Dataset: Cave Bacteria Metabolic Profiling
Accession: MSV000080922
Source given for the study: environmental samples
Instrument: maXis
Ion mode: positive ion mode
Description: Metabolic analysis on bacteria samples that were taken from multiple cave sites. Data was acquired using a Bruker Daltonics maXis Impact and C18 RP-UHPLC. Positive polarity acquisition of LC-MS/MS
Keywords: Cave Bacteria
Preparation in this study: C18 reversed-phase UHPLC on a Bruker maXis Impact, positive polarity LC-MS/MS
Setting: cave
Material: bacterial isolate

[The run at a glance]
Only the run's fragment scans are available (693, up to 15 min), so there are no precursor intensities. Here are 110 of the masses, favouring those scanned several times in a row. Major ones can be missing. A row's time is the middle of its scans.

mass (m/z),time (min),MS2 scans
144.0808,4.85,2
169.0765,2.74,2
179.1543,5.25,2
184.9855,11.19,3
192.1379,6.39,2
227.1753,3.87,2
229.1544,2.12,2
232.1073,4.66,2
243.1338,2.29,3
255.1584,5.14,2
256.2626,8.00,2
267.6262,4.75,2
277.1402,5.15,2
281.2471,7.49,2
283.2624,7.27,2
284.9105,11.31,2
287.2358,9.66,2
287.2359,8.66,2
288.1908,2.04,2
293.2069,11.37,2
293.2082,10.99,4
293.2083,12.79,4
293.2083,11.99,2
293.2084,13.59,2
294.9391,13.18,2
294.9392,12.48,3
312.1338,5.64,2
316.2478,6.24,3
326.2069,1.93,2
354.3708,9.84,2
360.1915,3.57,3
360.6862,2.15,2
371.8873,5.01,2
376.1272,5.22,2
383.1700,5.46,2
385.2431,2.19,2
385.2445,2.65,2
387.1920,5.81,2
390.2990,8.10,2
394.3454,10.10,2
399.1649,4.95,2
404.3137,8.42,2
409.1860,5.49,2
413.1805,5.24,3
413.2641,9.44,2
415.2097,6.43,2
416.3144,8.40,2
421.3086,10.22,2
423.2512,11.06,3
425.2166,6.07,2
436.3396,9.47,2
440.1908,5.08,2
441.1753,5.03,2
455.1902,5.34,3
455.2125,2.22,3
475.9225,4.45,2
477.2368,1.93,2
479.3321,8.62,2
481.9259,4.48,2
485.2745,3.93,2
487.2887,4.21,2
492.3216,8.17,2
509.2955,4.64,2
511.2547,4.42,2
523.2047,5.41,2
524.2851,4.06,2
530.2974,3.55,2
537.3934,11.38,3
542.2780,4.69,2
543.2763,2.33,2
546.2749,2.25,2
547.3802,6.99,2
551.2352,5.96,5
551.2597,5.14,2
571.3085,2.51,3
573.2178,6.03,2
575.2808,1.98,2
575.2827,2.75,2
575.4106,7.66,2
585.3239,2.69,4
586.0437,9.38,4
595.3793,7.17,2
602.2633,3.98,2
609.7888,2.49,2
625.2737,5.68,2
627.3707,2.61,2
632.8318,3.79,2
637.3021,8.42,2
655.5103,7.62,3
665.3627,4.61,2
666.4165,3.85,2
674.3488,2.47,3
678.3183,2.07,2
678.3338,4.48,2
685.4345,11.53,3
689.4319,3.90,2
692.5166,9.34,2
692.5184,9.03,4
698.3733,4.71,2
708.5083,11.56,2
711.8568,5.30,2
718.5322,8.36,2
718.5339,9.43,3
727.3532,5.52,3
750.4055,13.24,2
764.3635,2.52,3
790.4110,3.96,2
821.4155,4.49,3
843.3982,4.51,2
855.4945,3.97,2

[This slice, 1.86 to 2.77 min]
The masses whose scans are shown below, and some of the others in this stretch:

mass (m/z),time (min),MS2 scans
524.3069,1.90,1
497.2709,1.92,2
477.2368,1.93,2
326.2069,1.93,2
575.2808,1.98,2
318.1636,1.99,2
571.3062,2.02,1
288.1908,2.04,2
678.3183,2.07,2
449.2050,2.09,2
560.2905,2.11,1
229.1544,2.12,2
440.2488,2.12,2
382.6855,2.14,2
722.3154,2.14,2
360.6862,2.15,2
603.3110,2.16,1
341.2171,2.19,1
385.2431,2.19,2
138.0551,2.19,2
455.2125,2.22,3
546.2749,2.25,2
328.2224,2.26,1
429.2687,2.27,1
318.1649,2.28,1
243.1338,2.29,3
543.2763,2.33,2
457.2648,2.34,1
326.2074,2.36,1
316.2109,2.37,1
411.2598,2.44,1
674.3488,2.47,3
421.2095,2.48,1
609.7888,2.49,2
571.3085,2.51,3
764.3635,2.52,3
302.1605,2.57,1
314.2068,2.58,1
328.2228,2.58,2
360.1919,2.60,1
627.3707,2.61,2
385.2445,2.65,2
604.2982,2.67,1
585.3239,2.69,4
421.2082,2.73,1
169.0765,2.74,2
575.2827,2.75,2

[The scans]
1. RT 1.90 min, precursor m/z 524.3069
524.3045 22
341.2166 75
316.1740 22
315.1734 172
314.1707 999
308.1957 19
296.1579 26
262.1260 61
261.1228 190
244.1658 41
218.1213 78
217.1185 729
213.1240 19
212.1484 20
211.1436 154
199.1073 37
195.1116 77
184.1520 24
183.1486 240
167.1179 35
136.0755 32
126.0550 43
Likely formula C25H41N5O7 ([M+H]+, ion C25H42N5O7+). Likely class: Polypeptides.
Chance of each structure for C25H41N5O7 [M+H]+:
  CCC(C)C(NC(=O)C1CCCN1)C(=O)N1CCCC1C(=O)N1CCCC1C(=O)NC(C(=O)O)C(C)O (in silico) (0.10)
  CC(C)CC(NC(=O)C1CCCN1)C(=O)N1CCCC1C(=O)N1CCCC1C(=O)NC(C(=O)O)C(C)O (in silico) (0.04)
  none of these (0.86)
Peak formulas, by exact mass:
  m/z 524.3045 C25H42N5O7+ (precursor)
  m/z 341.2166 C16H29N4O4+
  m/z 261.1228 C14H17N2O3+
  m/z 244.1658 C11H22N3O3+
  m/z 217.1185 C9H17N2O4+
  m/z 211.1436 C11H19N2O2+
  m/z 183.1486 C10H19N2O+
  m/z 126.0550 C6H8NO2+

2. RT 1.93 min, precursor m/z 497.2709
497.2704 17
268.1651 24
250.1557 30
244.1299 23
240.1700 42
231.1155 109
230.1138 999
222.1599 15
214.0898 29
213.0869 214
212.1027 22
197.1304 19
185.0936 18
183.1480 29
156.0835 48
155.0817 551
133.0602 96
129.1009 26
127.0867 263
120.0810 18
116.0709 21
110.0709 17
[M+H]+ of C22H36N6O7; a weak lead is CCC(C)C(NC(=O)C1CCCN1C(=O)CN)C(=O)N1CCCC1C(=O)NC(CC(N)=O)C(=O)O or something close to it. Likely class: Polypeptides.
Peak formulas, by exact mass:
  m/z 497.2704 C22H37N6O7+ (precursor)
  m/z 240.1700 C12H22N3O2+
  m/z 230.1138 C9H16N3O4+
  m/z 155.0817 C7H11N2O2+
  m/z 133.0602 C4H9N2O3+
  m/z 127.0867 C6H11N2O+

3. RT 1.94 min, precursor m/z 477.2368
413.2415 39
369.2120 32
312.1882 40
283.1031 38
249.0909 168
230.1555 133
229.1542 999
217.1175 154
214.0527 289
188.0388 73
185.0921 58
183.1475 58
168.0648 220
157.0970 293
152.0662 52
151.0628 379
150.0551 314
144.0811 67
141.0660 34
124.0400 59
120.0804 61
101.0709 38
Likely formula C20H36N4O7S ([M+H]+, ion C20H37N4O7S+). Likely class: Polypeptides.
Chance of each structure for C20H36N4O7S [M+H]+:
  CCC(C)C(NC(=O)C1CCCN1C(=O)C(CCS(C)=O)NC(=O)C(N)C(C)O)C(=O)O (in silico) (0.08)
  CC(C)CC(NC(=O)C1CCCN1C(=O)C(CCS(C)=O)NC(=O)C(N)C(C)O)C(=O)O (in silico) (0.03)
  none of these (0.89)
Peak formulas, by exact mass:
  m/z 229.1542 C11H21N2O3+
  m/z 217.1175 C9H17N2O4+
  m/z 214.0527 C9H12NO3S+
  m/z 188.0388 C7H10NO3S+
  m/z 185.0921 C8H13N2O3+
  m/z 183.1475 C10H19N2O+
  m/z 168.0648 C8H10NO3+
  m/z 157.0970 C7H13N2O2+
  m/z 150.0551 C8H8NO2+
  m/z 144.0811 C10H10N+
  m/z 124.0400 C6H6NO2+
  m/z 120.0804 C8H10N+

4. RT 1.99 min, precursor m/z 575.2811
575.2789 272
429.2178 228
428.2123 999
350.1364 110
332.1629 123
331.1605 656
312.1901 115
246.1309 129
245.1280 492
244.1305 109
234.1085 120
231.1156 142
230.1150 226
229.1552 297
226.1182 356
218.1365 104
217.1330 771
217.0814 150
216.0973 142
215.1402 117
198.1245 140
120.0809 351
[M+H]+ of C27H38N6O8; probably NC(=O)CCC(NC(=O)C1CCCN1C(=O)C1CCCN1C(=O)C(N)Cc1ccccc1)C(=O)NC(CO)C(=O)O or a near isomer.
Peak formulas, by exact mass:
  m/z 575.2789 C27H39N6O8+ (precursor)
  m/z 245.1280 C14H17N2O2+
  m/z 234.1085 C8H16N3O5+
  m/z 230.1150 C9H16N3O4+
  m/z 229.1552 C11H21N2O3+
  m/z 226.1182 C10H16N3O3+
  m/z 217.1330 C13H17N2O+
  m/z 216.0973 C8H14N3O4+
  m/z 215.1402 C10H19N2O3+
  m/z 198.1245 C9H16N3O2+
  m/z 120.0809 C8H10N+

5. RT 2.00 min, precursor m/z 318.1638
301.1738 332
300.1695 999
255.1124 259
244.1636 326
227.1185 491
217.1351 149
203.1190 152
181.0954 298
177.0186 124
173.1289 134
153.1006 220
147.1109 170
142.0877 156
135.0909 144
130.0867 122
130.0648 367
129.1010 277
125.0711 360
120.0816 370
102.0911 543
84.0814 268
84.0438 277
Precursor loses C2H2O3 to 244.1636. Small ions: 84.0814 C5H10N+. Often a marker: 84.0814 (lysine or pipecolate immonium); isomers are possible.

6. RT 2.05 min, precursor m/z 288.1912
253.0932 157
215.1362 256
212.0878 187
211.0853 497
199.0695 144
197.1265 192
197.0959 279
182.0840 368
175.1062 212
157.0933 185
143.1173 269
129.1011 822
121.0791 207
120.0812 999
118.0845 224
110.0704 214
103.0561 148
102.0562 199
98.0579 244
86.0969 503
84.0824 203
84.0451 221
Likely formula C13H25N3O4 ([M+H]+, ion C13H26N3O4+). A better scan would help confirm this.
Chance of each structure for C13H25N3O4 [M+H]+:
  Leu-Gly-Val, CC(C)CC(N)C(=O)NCC(=O)NC(C(=O)O)C(C)C (0.22)
  Ile-Gly-Val, CCC(C)C(N)C(=O)NCC(=O)NC(C(=O)O)C(C)C (0.14)
  none of these (0.64)
Peak formulas, by exact mass:
  m/z 197.1265 C10H17N2O2+
  m/z 175.1062 C7H15N2O3+
  m/z 143.1173 C7H15N2O+
  m/z 129.1011 C6H13N2O+
  m/z 120.0812 C8H10N+
  m/z 118.0845 C5H12NO2+
  m/z 110.0704 C5H8N3+
  m/z 103.0561 C8H7+
  m/z 102.0562 C4H8NO2+
  m/z 86.0969 C5H12N+
  m/z 84.0824 C5H10N+
  m/z 84.0451 C4H6NO+

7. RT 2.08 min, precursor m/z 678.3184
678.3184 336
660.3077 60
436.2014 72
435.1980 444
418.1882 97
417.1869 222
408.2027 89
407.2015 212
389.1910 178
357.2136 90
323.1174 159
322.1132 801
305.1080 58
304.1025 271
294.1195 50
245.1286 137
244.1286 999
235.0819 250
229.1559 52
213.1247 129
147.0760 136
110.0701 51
Tentative composition C29H44N9O10+.
Peak formulas, by exact mass:
  m/z 678.3184 C29H44N9O10+ (precursor)
  m/z 660.3077 C29H42N9O9+
  m/z 229.1559 C11H21N2O3+
  m/z 213.1247 C10H17N2O3+
  m/z 147.0760 C5H11N2O3+
  m/z 110.0701 C5H8N3+

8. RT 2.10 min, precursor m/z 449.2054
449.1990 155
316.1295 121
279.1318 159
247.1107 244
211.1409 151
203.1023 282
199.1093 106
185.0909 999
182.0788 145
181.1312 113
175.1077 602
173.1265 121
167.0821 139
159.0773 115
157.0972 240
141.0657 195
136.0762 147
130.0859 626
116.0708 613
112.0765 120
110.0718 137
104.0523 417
[M+H]+ of C18H32N4O7S; a weak lead is CSCCC(NC(=O)C(NC(=O)C(N)C(C)O)C(C)O)C(=O)N1CCCC1C(=O)O or something close to it. Likely class: Carboxylic acids and derivatives.
Peak formulas, by exact mass:
  m/z 247.1107 C10H19N2O3S+
  m/z 211.1409 C6H19N4O4+
  m/z 203.1023 C8H15N2O4+
  m/z 199.1093 C9H15N2O3+
  m/z 185.0909 C8H13N2O3+
  m/z 181.1312 C5H17N4O3+
  m/z 175.1077 C7H15N2O3+
  m/z 167.0821 C8H11N2O2+
  m/z 159.0773 C6H11N2O3+
  m/z 157.0972 C7H13N2O2+
  m/z 141.0657 C6H9N2O2+
  m/z 136.0762 C8H10NO+
  m/z 130.0859 C6H12NO2+
  m/z 116.0708 C5H10NO2+
  m/z 112.0765 C6H10NO+
  m/z 110.0718 C5H8N3+
  m/z 104.0523 C4H10NS+

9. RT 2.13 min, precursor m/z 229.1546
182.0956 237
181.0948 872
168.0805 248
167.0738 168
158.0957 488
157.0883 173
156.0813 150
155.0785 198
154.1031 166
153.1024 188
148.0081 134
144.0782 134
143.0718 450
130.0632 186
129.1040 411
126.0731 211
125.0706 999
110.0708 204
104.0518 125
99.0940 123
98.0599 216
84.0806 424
Tentative composition C11H21N2O3+. A better scan would help confirm this. Much of the strong signal is not assigned to this ion.

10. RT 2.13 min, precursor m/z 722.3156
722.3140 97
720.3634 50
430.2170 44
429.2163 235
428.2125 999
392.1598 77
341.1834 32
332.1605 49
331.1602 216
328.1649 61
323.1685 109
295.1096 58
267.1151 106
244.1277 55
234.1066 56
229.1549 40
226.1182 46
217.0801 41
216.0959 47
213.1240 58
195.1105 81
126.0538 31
Likely formula C32H47N7O10S ([M+H]+, ion C32H48N7O10S+).
Chance of each structure for C32H47N7O10S [M+H]+:
  CS(=O)CCC(N)C(=O)NC(Cc1ccccc1)C(=O)N1CCCC1C(=O)N1CCCC1C(=O)NC(CCC(N)=O)C(=O)NC(CO)C(=O)O (in silico) (0.20)
  none of these (0.80)
Peak formulas, by exact mass:
  m/z 722.3140 C32H48N7O10S+ (precursor)
  m/z 229.1549 C11H21N2O3+
  m/z 226.1182 C10H16N3O3+
  m/z 213.1240 C10H17N2O3+

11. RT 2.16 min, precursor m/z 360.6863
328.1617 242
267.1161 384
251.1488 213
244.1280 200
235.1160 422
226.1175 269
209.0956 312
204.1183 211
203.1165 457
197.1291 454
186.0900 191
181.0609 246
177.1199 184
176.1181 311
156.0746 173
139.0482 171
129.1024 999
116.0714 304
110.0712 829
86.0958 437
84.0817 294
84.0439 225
Small ions: 116.0714 C5H10NO2+, 86.0958 C5H12N+, 84.0817 C5H10N+. Often a marker: 86.0958 (leucine or isoleucine immonium), 84.0817 (lysine or pipecolate immonium); isomers are possible.

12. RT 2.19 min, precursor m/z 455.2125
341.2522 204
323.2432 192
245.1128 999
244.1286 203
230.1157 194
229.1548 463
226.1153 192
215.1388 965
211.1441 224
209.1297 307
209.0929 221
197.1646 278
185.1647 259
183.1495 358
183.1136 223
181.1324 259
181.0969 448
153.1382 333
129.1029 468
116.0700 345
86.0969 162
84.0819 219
Likely formula C20H30N4O8 ([M+H]+, ion C20H31N4O8+). A better scan would help confirm this.
Chance of each structure for C20H30N4O8 [M+H]+:
  CC(C)C(NC(=O)C1CCCN1C(=O)C(CCC(=O)O)NC(=O)C1CCC(=O)N1)C(=O)O (in silico) (0.13)
  none of these (0.87)
Peak formulas, by exact mass:
  m/z 323.2432 C17H31N4O2+
  m/z 245.1128 C10H17N2O5+
  m/z 244.1286 C10H18N3O4+
  m/z 229.1548 C11H21N2O3+
  m/z 215.1388 C10H19N2O3+
  m/z 211.1441 C11H19N2O2+
  m/z 209.1297 C11H17N2O2+
  m/z 209.0929 C10H13N2O3+
  m/z 197.1646 C11H21N2O+
  m/z 185.1647 C10H21N2O+
  m/z 183.1495 C10H19N2O+
  m/z 183.1136 C9H15N2O2+
  m/z 181.1324 C10H17N2O+
  m/z 181.0969 C9H13N2O2+
  m/z 153.1382 C9H17N2+
  m/z 129.1029 C6H13N2O+
  m/z 116.0700 C5H10NO2+
  m/z 86.0969 C5H12N+
  m/z 84.0819 C5H10N+

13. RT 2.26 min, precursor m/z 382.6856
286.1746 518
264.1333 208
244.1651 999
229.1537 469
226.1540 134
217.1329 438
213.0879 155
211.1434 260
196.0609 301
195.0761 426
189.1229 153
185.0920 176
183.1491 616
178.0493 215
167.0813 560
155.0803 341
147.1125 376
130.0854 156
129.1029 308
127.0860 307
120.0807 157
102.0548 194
Small ions: 102.0548 C4H8NO2+.

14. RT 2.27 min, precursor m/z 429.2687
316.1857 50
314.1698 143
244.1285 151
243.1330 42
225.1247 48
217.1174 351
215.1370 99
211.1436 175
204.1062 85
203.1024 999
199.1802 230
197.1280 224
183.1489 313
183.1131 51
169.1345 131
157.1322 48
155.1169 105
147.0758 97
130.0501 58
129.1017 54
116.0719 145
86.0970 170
Likely formula C20H36N4O6 ([M+H]+, ion C20H37N4O6+). Likely class: Polypeptides.
Peak formulas, by exact mass:
  m/z 316.1857 C14H26N3O5+
  m/z 314.1698 C14H24N3O5+
  m/z 244.1285 C10H18N3O4+
  m/z 225.1247 C11H17N2O3+
  m/z 217.1174 C9H17N2O4+
  m/z 215.1370 C10H19N2O3+
  m/z 211.1436 C11H19N2O2+
  m/z 203.1024 C8H15N2O4+
  m/z 199.1802 C11H23N2O+
  m/z 197.1280 C10H17N2O2+
  m/z 183.1489 C10H19N2O+
  m/z 183.1131 C9H15N2O2+
  m/z 169.1345 C9H17N2O+
  m/z 157.1322 C8H17N2O+
  m/z 155.1169 C8H15N2O+
  m/z 147.0758 C5H11N2O3+
  m/z 130.0501 C5H8NO3+
  m/z 129.1017 C6H13N2O+
  m/z 116.0719 C5H10NO2+
  m/z 86.0970 C5H12N+

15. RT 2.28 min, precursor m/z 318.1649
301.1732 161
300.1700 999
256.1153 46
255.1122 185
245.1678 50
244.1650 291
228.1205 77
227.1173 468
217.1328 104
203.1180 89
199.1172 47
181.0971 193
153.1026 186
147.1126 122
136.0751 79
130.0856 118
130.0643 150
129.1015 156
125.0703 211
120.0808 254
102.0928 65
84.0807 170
Likely formula C13H23N3O6 ([M+H]+, ion C13H24N3O6+). A better scan would help confirm this.
Peak formulas, by exact mass:
  m/z 244.1650 C11H22N3O3+
  m/z 203.1180 C12H15N2O+
  m/z 181.0971 C9H13N2O2+
  m/z 153.1026 C8H13N2O+
  m/z 147.1126 C6H15N2O2+
  m/z 136.0751 C8H10NO+
  m/z 130.0856 C6H12NO2+
  m/z 130.0643 C9H8N+
  m/z 129.1015 C6H13N2O+
  m/z 125.0703 C6H9N2O+
  m/z 120.0808 C8H10N+
  m/z 102.0928 C5H12NO+
  m/z 84.0807 C5H10N+

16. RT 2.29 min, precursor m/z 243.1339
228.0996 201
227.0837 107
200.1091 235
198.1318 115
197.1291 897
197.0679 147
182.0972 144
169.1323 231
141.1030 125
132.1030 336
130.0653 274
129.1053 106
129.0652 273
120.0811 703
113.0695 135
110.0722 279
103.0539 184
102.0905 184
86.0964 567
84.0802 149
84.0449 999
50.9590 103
Likely formula C11H18N2O4 ([M+H]+, ion C11H19N2O4+).
Chance of each structure for C11H18N2O4 [M+H]+:
  Pyroglutamylleucine, CC(C)CC(NC(=O)C1CCC(=O)N1)C(=O)O (0.06)
  CC(C)CC1NC(=O)C(CCC(=O)O)NC1=O (0.04)
  none of these (0.90)
Peak formulas, by exact mass:
  m/z 197.1291 C10H17N2O2+
  m/z 169.1323 C9H17N2O+
  m/z 141.1030 C7H13N2O+
  m/z 132.1030 C6H14NO2+
  m/z 130.0653 C9H8N+
  m/z 129.0652 C5H9N2O2+
  m/z 120.0811 C8H10N+
  m/z 113.0695 C5H9N2O+
  m/z 103.0539 C8H7+
  m/z 102.0905 C5H12NO+
  m/z 86.0964 C5H12N+
  m/z 84.0802 C5H10N+
  m/z 84.0449 C4H6NO+

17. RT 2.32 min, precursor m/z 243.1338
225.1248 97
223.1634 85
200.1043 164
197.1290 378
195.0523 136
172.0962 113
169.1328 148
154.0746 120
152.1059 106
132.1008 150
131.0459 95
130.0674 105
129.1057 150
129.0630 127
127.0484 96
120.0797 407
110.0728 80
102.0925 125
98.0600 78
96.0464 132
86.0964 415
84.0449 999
Likely formula C11H18N2O4 ([M+H]+, ion C11H19N2O4+).
Chance of each structure for C11H18N2O4 [M+H]+:
  CC(C)CC1NC(=O)C(CCC(=O)O)NC1=O (0.07)
  Pyroglutamylleucine, CC(C)CC(NC(=O)C1CCC(=O)N1)C(=O)O (0.04)
  none of these (0.89)
Peak formulas, by exact mass:
  m/z 225.1248 C11H17N2O3+
  m/z 197.1290 C10H17N2O2+
  m/z 172.0962 C8H14NO3+
  m/z 169.1328 C9H17N2O+
  m/z 152.1059 C9H14NO+
  m/z 132.1008 C6H14NO2+
  m/z 131.0459 C4H7N2O3+
  m/z 127.0484 C5H7N2O2+
  m/z 120.0797 C8H10N+
  m/z 102.0925 C5H12NO+
  m/z 98.0600 C5H8NO+
  m/z 86.0964 C5H12N+
  m/z 84.0449 C4H6NO+

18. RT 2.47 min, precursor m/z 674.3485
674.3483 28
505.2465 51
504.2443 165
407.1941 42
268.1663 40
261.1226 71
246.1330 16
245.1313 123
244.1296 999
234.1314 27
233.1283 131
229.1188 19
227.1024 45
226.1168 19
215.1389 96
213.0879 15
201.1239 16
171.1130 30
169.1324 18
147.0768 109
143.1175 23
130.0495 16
Likely formula C32H47N7O9 ([M+H]+, ion C32H48N7O9+).
Chance of each structure for C32H47N7O9 [M+H]+:
  CC(N)C(=O)NC(C(=O)N1CCCC1C(=O)NC(Cc1ccc(O)cc1)C(=O)N1CCCC1C(=O)NC(CCC(N)=O)C(=O)O)C(C)C (0.51)
  none of these (0.49)
Peak formulas, by exact mass:
  m/z 674.3483 C32H48N7O9+ (precursor)
  m/z 268.1663 C13H22N3O3+
  m/z 233.1283 C13H17N2O2+
  m/z 215.1389 C10H19N2O3+
  m/z 147.0768 C5H11N2O3+

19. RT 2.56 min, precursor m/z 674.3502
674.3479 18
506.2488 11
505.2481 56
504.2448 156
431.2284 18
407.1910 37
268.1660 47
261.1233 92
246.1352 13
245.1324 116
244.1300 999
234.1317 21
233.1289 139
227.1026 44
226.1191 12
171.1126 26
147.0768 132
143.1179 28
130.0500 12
[M+H]+ of C32H47N7O9; a weak lead is CC(N)C(=O)NC(C(=O)N1CCCC1C(=O)NC(Cc1ccc(O)cc1)C(=O)N1CCCC1C(=O)NC(CCC(N)=O)C(=O)O)C(C)C or something close to it.
Peak formulas, by exact mass:
  m/z 674.3479 C32H48N7O9+ (precursor)
  m/z 268.1660 C13H22N3O3+
  m/z 261.1233 C14H17N2O3+
  m/z 233.1289 C13H17N2O2+
  m/z 147.0768 C5H11N2O3+

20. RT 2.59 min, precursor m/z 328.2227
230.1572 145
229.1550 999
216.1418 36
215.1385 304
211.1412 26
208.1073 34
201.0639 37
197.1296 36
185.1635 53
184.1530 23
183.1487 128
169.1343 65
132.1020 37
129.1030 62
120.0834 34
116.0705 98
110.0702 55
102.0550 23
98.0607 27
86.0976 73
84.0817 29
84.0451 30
Likely formula C16H29N3O4 ([M+H]+, ion C16H30N3O4+). Likely class: Carboxylic acids and derivatives.
Chance of each structure for C16H29N3O4 [M+H]+:
  Diprotin B, CC(C)CC(NC(=O)C1CCCN1C(=O)C(N)C(C)C)C(=O)O (0.50)
  CCC(C)C(NC(=O)C1CCCN1C(=O)C(N)C(C)C)C(=O)O (0.31)
  none of these (0.19)
Peak formulas, by exact mass:
  m/z 229.1550 C11H21N2O3+
  m/z 215.1385 C10H19N2O3+
  m/z 185.1635 C10H21N2O+
  m/z 183.1487 C10H19N2O+
  m/z 169.1343 C9H17N2O+
  m/z 129.1030 C6H13N2O+
  m/z 116.0705 C5H10NO2+
  m/z 110.0702 C5H8N3+
  m/z 86.0976 C5H12N+

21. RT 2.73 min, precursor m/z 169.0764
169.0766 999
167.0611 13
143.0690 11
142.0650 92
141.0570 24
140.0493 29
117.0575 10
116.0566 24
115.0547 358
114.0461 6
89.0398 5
[M+H]+ of Norharman (C11H8N2); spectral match. c1ccc2c(c1)[nH]c1cnccc12 The spectrum does not separate it from Carboline (c1ccc2c(c1)[nH]c1ncccc12).
Peak formulas, by exact mass:
  m/z 169.0766 C11H9N2+ (precursor)
  m/z 142.0650 C10H8N+
  m/z 140.0493 C10H6N+
  m/z 115.0547 C9H7+

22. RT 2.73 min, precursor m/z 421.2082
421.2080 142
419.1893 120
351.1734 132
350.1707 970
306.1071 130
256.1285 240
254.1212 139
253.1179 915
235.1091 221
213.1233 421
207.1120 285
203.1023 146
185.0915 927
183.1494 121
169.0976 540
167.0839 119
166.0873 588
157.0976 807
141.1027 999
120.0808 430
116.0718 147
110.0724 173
Likely formula C20H28N4O6 ([M+H]+, ion C20H29N4O6+).
Chance of each structure for C20H28N4O6 [M+H]+:
  CC(N)C(=O)N1CCCC1C(=O)NC(CO)C(=O)NC(Cc1ccccc1)C(=O)O (in silico) (0.22)
  none of these (0.78)
Peak formulas, by exact mass:
  m/z 421.2080 C20H29N4O6+ (precursor)
  m/z 350.1707 C17H24N3O5+
  m/z 306.1071 C14H16N3O5+
  m/z 256.1285 C11H18N3O4+
  m/z 253.1179 C12H17N2O4+
  m/z 235.1091 C12H15N2O3+
  m/z 213.1233 C10H17N2O3+
  m/z 207.1120 C11H15N2O2+
  m/z 203.1023 C8H15N2O4+
  m/z 185.0915 C8H13N2O3+
  m/z 183.1494 C10H19N2O+
  m/z 169.0976 C8H13N2O2+
  m/z 167.0839 C13H11+
  m/z 166.0873 C9H12NO2+
  m/z 157.0976 C7H13N2O2+
  m/z 141.1027 C7H13N2O+
  m/z 120.0808 C8H10N+
  m/z 116.0718 C5H10NO2+
  m/z 110.0724 C5H8N3+

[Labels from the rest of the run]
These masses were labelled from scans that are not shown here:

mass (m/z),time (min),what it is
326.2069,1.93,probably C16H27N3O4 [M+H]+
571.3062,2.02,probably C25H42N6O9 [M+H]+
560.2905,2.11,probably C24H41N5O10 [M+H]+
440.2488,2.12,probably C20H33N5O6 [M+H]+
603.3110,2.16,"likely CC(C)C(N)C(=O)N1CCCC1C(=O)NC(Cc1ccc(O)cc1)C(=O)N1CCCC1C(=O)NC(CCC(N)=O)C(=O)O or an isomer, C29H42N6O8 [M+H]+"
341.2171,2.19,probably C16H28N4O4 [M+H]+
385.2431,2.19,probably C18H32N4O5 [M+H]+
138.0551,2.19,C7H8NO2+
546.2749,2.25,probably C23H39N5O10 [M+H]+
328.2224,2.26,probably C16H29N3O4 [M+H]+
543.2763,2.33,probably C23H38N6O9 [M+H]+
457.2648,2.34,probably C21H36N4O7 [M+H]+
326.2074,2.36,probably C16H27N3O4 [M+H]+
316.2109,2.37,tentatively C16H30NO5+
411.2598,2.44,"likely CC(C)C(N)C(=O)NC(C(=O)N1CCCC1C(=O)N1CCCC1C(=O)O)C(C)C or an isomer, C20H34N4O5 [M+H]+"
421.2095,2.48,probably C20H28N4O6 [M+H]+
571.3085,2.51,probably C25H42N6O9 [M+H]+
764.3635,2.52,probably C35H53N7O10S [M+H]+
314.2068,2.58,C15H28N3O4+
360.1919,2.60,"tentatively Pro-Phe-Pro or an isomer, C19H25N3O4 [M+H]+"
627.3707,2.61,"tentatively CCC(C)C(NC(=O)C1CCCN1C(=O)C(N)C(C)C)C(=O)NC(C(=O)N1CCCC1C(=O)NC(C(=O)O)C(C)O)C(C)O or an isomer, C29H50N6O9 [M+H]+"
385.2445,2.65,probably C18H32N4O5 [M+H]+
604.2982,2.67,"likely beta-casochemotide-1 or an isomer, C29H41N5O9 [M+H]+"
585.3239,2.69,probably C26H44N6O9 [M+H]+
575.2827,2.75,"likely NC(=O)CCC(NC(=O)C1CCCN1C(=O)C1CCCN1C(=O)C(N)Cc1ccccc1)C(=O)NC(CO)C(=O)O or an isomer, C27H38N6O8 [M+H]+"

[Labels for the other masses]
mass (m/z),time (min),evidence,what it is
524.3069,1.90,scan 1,probably C25H41N5O7 [M+H]+
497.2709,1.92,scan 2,"tentatively CCC(C)C(NC(=O)C1CCCN1C(=O)CN)C(=O)N1CCCC1C(=O)NC(CC(N)=O)C(=O)O or an isomer, C22H36N6O7 [M+H]+"
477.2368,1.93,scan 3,probably C20H36N4O7S [M+H]+
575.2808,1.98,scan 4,"likely NC(=O)CCC(NC(=O)C1CCCN1C(=O)C1CCCN1C(=O)C(N)Cc1ccccc1)C(=O)NC(CO)C(=O)O or an isomer, C27H38N6O8 [M+H]+"
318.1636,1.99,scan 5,unlabelled
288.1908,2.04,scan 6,probably C13H25N3O4 [M+H]+
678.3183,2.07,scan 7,tentatively C29H44N9O10+
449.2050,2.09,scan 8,"tentatively CSCCC(NC(=O)C(NC(=O)C(N)C(C)O)C(C)O)C(=O)N1CCCC1C(=O)O or an isomer, C18H32N4O7S [M+H]+"
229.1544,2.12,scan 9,tentatively C11H21N2O3+ (the spectrum may be mixed)
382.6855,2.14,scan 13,unlabelled
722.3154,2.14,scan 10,probably C32H47N7O10S [M+H]+
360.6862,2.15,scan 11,unlabelled
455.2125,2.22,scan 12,probably C20H30N4O8 [M+H]+
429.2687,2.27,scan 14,probably C20H36N4O6 [M+H]+
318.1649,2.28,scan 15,probably C13H23N3O6 [M+H]+
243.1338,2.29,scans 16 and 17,probably C11H18N2O4 [M+H]+
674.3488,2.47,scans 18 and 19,"tentatively CC(N)C(=O)NC(C(=O)N1CCCC1C(=O)NC(Cc1ccc(O)cc1)C(=O)N1CCCC1C(=O)NC(CCC(N)=O)C(=O)O)C(C)C or an isomer, C32H47N7O9 [M+H]+"
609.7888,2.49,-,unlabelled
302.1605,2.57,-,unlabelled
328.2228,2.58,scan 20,probably C16H29N3O4 [M+H]+
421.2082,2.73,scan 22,probably C20H28N4O6 [M+H]+
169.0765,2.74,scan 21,"putatively Norharman or an isomer, C11H8N2 [M+H]+"